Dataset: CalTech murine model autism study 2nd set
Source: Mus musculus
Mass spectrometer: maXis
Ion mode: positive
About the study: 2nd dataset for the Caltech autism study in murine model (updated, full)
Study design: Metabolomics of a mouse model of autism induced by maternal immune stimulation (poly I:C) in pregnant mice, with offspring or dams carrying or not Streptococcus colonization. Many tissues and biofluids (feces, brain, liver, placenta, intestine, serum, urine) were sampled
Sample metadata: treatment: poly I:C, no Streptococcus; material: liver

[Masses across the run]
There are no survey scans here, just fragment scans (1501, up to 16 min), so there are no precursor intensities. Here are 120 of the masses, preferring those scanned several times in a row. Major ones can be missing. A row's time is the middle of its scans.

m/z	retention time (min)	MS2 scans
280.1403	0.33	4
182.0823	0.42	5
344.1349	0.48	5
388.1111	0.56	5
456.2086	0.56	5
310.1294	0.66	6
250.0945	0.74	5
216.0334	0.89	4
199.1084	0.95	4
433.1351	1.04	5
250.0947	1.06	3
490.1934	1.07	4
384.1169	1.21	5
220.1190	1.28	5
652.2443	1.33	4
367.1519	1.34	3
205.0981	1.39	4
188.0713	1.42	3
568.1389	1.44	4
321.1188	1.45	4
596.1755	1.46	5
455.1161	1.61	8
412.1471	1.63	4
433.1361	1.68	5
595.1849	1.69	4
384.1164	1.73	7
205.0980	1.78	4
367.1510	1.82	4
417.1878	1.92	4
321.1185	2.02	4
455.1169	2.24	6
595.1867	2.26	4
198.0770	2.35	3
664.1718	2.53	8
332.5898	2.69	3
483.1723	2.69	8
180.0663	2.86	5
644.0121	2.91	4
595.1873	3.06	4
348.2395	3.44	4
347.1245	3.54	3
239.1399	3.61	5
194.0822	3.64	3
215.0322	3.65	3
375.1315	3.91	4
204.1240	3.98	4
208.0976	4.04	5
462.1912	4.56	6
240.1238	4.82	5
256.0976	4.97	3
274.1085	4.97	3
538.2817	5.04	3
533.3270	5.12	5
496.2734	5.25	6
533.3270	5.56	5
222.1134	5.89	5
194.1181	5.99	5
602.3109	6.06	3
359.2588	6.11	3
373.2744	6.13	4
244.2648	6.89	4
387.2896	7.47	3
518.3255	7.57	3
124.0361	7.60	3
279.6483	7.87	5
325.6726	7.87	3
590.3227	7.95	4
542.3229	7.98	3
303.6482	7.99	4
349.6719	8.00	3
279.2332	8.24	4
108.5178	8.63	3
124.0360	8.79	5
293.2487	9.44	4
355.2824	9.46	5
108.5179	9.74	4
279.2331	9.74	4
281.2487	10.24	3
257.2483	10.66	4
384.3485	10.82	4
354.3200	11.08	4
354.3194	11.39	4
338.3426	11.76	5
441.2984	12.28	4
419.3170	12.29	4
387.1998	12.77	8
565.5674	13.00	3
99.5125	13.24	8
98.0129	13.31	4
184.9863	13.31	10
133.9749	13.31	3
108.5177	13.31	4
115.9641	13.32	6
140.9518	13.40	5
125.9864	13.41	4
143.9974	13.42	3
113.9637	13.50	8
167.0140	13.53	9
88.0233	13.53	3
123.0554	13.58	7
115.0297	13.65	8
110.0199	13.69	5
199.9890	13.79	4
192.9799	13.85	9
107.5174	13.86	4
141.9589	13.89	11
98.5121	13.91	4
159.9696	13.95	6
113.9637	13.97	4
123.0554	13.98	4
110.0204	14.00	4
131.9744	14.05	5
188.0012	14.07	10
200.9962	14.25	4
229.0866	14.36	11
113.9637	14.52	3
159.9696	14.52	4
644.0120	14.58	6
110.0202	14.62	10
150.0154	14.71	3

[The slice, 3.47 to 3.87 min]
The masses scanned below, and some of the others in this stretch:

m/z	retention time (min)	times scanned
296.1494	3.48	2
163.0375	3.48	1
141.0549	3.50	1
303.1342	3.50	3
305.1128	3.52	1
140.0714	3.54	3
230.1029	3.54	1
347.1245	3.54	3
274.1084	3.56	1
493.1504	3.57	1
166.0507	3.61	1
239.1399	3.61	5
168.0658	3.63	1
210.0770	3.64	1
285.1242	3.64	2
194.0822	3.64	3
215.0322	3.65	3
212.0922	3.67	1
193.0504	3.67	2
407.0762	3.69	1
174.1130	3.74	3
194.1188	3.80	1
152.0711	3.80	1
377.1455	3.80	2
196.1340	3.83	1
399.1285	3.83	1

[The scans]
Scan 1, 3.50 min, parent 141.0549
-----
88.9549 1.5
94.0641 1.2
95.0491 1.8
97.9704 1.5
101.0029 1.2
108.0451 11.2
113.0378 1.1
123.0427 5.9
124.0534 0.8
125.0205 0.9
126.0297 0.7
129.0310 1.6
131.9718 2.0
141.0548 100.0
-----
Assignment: Composition C7H9O3+; not identified further. A better scan would help confirm this.

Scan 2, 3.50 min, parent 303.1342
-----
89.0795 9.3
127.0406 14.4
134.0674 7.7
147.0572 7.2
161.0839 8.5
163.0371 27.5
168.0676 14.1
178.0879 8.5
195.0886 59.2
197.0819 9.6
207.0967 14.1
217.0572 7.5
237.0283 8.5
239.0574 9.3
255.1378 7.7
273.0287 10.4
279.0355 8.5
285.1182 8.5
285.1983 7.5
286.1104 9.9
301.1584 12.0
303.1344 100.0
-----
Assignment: Tentative composition C16H19N2O4+. A better scan would help confirm this.

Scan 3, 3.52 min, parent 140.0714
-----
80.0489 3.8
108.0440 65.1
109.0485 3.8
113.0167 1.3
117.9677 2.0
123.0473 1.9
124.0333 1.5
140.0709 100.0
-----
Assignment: Likely formula C7H9NO2 ([M+H]+, ion C7H10NO2+). Confidence 0.80.
Peak assignments:
  140.0709 precursor
  108.0440 C6H6NO+ (CH4O lost)
  80.0489 C5H6N+ (C2H4O2 lost)

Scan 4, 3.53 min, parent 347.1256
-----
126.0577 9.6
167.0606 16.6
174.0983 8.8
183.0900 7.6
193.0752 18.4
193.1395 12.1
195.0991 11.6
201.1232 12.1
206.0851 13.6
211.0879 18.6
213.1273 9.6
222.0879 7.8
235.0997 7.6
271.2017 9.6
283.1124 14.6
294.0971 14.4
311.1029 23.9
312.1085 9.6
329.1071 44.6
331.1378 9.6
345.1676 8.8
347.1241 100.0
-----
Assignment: Tentative composition C17H19N2O6+. A better scan would help confirm this.

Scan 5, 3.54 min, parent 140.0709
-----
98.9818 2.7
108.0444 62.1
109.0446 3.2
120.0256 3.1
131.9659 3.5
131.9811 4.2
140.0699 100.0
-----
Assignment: Likely formula C7H9NO2 ([M+H]+, ion C7H10NO2+). Confidence 0.94.
Peak assignments:
  140.0699 precursor
  108.0444 C6H6NO+ (CH4O lost)

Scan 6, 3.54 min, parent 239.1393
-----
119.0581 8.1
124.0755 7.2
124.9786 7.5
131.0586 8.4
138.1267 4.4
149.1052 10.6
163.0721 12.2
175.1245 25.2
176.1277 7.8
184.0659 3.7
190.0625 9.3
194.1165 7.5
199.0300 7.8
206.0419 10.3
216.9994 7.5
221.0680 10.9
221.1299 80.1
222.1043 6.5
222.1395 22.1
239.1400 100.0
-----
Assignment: Likely formula C12H18N2O3 ([M+H]+, ion C12H19N2O3+). A better scan would help confirm this. Confidence 0.77.
Peak assignments:
  239.1400 precursor
  221.1299 C12H17N2O2+ (H2O lost)
  194.1165 C11H16NO2+ (CH3NO lost)
  175.1245 C11H15N2+ (CH2O2 + H2O lost)
  138.1267 C9H16N+
  124.0755 C7H10NO+

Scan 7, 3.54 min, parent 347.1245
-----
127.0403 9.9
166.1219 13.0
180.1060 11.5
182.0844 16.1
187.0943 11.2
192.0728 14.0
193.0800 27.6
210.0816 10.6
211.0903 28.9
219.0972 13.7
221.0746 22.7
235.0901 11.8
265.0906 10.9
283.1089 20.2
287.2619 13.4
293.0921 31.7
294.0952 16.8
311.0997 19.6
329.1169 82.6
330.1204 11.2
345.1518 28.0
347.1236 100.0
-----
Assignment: Tentative composition C17H19N2O6+.

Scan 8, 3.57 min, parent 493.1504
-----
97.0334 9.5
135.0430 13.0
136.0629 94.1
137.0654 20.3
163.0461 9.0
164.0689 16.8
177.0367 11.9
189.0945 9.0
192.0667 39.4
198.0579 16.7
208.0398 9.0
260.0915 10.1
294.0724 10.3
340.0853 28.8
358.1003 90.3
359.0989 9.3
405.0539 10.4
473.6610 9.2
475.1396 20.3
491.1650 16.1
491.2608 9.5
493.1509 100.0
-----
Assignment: Formula only (level 4): C18H18F2N10O5, [M+H]+.
Peak assignments:
  493.1509 precursor
  475.1396 C18H17F2N10O4+ (H2O lost)
  405.0539 C14H7F2N8O5+ (C4H12N2 lost)

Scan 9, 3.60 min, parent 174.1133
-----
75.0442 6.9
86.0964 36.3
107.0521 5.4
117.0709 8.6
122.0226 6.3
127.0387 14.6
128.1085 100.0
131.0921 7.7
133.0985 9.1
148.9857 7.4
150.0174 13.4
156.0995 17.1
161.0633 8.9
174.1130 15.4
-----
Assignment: Likely formula C8H15NO3 ([M+H]+, ion C8H16NO3+).

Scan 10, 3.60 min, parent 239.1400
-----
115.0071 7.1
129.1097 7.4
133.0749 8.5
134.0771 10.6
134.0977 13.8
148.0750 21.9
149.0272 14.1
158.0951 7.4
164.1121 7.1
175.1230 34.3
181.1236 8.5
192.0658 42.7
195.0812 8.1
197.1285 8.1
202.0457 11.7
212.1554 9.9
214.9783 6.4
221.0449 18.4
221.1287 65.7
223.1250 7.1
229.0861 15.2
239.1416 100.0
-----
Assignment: Likely formula C12H18N2O3 ([M+H]+, ion C12H19N2O3+).

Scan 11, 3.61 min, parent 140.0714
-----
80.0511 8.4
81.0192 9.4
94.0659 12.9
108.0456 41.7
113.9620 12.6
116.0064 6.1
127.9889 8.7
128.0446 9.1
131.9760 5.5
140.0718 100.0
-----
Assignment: Likely formula C7H9NO2 ([M+H]+, ion C7H10NO2+).

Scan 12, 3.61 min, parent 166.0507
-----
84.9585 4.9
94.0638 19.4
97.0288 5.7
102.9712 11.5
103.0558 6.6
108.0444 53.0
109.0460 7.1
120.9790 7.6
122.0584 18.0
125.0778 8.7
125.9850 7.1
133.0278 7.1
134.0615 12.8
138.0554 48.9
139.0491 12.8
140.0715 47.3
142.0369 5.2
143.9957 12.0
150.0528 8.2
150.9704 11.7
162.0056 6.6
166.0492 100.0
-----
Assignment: Likely formula C8H7NO3 ([M+H]+, ion C8H8NO3+).

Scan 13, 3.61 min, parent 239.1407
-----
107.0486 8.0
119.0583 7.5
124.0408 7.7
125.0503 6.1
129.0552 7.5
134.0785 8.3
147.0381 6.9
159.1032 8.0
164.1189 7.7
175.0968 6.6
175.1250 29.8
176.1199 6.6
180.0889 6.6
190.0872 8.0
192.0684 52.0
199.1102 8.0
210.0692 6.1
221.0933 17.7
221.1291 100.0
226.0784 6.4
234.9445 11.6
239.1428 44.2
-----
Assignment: Composition C12H19N2O3+; not identified further. A better scan would help confirm this.

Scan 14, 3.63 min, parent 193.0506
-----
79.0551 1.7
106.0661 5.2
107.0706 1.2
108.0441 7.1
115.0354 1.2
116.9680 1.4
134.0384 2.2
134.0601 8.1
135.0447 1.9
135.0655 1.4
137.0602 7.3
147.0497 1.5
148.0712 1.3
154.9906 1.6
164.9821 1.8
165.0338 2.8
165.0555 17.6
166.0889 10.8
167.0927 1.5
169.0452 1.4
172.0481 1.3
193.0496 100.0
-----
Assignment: Tentative composition C10H9O4+. A better scan would help confirm this.

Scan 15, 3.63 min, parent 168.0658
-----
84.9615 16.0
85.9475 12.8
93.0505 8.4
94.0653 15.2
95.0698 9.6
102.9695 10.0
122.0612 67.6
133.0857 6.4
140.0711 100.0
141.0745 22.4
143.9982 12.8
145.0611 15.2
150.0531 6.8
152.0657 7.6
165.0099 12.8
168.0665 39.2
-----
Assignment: Likely formula C8H9NO3 ([M+H]+, ion C8H10NO3+). Confidence 0.99.
Peak assignments:
  168.0665 precursor
  140.0711 C7H10NO2+ (CO lost)
  122.0612 C7H8NO+ (CH2O2 lost)
  94.0653 C6H8N+ (C2H2O3 lost)

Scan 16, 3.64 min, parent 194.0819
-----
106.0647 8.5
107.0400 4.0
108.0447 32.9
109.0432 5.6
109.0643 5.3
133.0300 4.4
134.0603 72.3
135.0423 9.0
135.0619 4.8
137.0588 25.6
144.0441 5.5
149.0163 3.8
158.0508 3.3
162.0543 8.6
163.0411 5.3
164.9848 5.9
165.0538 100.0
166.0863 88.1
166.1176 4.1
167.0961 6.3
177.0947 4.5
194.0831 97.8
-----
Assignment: Composition C10H12NO3+; not identified further. Confidence 0.98.
Peak assignments:
  194.0831 precursor
  166.0863 C9H12NO2+ (CO lost)
  165.0538 C9H9O3+ (CH3N lost)
  162.0543 C9H8NO2+ (CH4O lost)
  144.0441 C9H6NO+
  137.0588 C8H9O2+ (C2H3NO lost)
  134.0603 C8H8NO+ (C2H4O2 lost)
  109.0643 C7H9O+ (C3H3NO2 lost)
  108.0447 C6H6NO+ (C4H6O2 lost)
  106.0647 C7H8N+ (C3H4O3 lost)

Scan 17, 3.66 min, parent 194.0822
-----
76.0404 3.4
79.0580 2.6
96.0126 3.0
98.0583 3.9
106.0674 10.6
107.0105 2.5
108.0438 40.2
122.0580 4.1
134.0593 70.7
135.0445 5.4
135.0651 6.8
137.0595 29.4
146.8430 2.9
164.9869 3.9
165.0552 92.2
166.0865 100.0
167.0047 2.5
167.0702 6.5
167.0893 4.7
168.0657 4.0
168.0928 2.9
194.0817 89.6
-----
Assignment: Composition C10H12NO3+; not identified further. Confidence 0.98.
Peak assignments:
  194.0817 precursor
  168.0657 C8H10NO3+ (C2H2 lost)
  167.0702 C9H11O3+ (HCN lost)
  166.0865 C9H12NO2+ (CO lost)
  165.0552 C9H9O3+ (CH3N lost)
  137.0595 C8H9O2+ (C2H3NO lost)
  135.0445 C8H7O2+ (C2H5NO lost)
  134.0593 C8H8NO+ (C2H4O2 lost)
  108.0438 C6H6NO+ (C4H6O2 lost)

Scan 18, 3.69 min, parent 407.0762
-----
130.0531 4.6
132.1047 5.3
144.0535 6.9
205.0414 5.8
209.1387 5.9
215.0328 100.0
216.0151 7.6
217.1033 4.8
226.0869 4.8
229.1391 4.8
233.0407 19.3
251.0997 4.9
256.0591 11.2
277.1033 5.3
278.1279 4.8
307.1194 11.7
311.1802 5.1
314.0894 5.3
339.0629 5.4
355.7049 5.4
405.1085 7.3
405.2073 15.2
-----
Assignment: Tentative composition C20H16NaO8+. A better scan would help confirm this. Confidence 0.60.
Peak assignments:
  256.0591 C11H12O7+•

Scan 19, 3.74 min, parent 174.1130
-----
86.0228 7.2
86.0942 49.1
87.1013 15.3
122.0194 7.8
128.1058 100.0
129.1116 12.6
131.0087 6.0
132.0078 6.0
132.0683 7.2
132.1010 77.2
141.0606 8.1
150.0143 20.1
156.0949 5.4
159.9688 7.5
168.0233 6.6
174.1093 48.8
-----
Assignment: Tentative composition C8H16NO3+. A better scan would help confirm this.

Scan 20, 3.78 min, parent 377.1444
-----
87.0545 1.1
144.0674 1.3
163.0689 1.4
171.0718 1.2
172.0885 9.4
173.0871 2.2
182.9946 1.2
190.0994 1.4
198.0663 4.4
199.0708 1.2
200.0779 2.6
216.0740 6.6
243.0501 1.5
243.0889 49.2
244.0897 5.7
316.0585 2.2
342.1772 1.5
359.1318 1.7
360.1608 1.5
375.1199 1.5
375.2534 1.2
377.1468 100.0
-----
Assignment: Level 3: C17H20N4O6 | [M+H]+ | Riboflavin or isomer | Cc1cc2nc3c(=O)[nH]c(=O)nc-3n(CC(O)C(O)C(O)CO)c2cc1C.
Peak assignments:
  377.1468 precursor
  243.0889 C12H11N4O2+
  198.0663 C11H8N3O+

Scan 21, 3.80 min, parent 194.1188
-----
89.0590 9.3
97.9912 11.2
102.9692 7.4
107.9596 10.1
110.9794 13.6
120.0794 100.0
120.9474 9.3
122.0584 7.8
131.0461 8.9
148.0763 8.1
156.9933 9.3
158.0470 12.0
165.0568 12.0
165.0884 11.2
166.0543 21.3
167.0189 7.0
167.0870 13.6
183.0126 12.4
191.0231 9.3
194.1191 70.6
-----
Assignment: Composition C11H16NO2+; not identified further. A better scan would help confirm this.

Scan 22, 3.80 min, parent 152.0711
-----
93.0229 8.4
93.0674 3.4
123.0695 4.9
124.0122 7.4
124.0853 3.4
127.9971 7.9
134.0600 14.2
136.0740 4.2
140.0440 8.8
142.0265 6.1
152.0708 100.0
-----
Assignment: Likely formula C8H9NO2 ([M+H]+, ion C8H10NO2+).

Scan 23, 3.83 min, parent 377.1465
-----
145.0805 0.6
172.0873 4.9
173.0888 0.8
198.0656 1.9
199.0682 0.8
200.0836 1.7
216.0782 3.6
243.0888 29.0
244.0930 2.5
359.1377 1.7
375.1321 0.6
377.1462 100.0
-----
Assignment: C17H20N4O6, seen as [M+H]+. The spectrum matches Riboflavin, Cc1cc2nc3c(=O)[nH]c(=O)nc-3n(CC(O)C(O)C(O)CO)c2cc1C (MSI level 2).
Peak assignments:
  377.1462 precursor
  359.1377 C17H19N4O5+ (H2O lost)
  243.0888 C12H11N4O2+
  198.0656 C11H8N3O+
  172.0873 C10H10N3+

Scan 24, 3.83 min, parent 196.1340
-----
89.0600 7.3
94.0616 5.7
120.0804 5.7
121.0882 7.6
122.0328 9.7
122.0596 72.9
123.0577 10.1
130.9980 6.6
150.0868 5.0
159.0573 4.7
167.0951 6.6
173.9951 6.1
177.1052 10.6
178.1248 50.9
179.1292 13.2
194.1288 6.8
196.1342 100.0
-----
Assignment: Composition C11H18NO2+; not identified further. A better scan would help confirm this.

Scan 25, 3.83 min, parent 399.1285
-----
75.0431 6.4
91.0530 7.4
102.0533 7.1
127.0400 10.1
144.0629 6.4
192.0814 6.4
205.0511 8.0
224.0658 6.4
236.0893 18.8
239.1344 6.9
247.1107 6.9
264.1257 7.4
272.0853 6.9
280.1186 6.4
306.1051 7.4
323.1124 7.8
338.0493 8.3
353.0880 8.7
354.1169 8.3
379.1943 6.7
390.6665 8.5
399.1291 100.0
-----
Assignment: Comes out with scan 23, and the two masses fit one molecule, C17H20N4O6, as [M+H]+ there and [M+Na]+ here. Likely Riboflavin, Cc1cc2nc3c(=O)[nH]c(=O)nc-3n(CC(O)C(O)C(O)CO)c2cc1C (C17H20N4O6, [M+Na]+). This ion alone may not settle the call. Confidence 0.89.
Peak assignments:
  399.1291 precursor
  353.0880 C15H14N4NaO5+ (C2H6O lost)
  306.1051 C12H17N3NaO5+ (C5H3NO lost)
  280.1186 C14H18NO5+
  272.0853 C8H15N3NaO6+
  264.1257 C15H17N2NaO+•
  192.0814 C14H10N+
  144.0629 C4H11NNaO3+
  127.0400 C6H7O3+

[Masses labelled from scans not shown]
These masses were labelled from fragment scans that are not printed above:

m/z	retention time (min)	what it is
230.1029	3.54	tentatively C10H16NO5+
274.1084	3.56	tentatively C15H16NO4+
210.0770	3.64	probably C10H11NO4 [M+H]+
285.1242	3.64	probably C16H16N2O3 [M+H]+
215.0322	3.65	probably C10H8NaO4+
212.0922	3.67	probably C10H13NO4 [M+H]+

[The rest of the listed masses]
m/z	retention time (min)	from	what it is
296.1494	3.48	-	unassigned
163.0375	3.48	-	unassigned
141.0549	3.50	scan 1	probably C7H9O3+
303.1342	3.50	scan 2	tentatively C16H19N2O4+
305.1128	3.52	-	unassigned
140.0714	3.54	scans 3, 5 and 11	probably C7H9NO2 [M+H]+
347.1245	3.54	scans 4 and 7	tentatively C17H19N2O6+
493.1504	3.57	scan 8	probably C18H18F2N10O5 [M+H]+
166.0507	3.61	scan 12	probably C8H7NO3 [M+H]+
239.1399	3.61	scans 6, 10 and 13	probably C12H18N2O3 [M+H]+
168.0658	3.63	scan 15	probably C8H9NO3 [M+H]+
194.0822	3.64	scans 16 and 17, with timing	probably [M+H-H2O]+ of the molecule that gives 212.0922 (C10H13NO4)
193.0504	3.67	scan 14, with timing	probably [M+H-NH3]+ of the molecule that gives 210.0770 (C10H11NO4)
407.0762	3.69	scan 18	tentatively C20H16NaO8+
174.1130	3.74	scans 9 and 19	probably C8H15NO3 [M+H]+
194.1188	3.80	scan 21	probably C11H16NO2+
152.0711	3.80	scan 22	probably C8H9NO2 [M+H]+
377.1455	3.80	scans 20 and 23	putatively Riboflavin, C17H20N4O6 [M+H]+
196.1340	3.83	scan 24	probably C11H18NO2+
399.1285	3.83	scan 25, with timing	probably [M+Na]+ of the molecule that gives 377.1455 (putatively Riboflavin)

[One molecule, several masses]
- At 3.64 min, 2 masses probably come from one molecule, C10H11NO4: 210.0770 [M+H]+ and 193.0504 [M+H-NH3]+.
- At 3.67 min, 2 masses probably come from one molecule, C10H13NO4: 212.0922 [M+H]+ and 194.0822 [M+H-H2O]+.
- At 3.80 min, 2 masses probably come from one molecule, putatively Riboflavin (C17H20N4O6): 377.1455 [M+H]+ and 399.1285 [M+Na]+.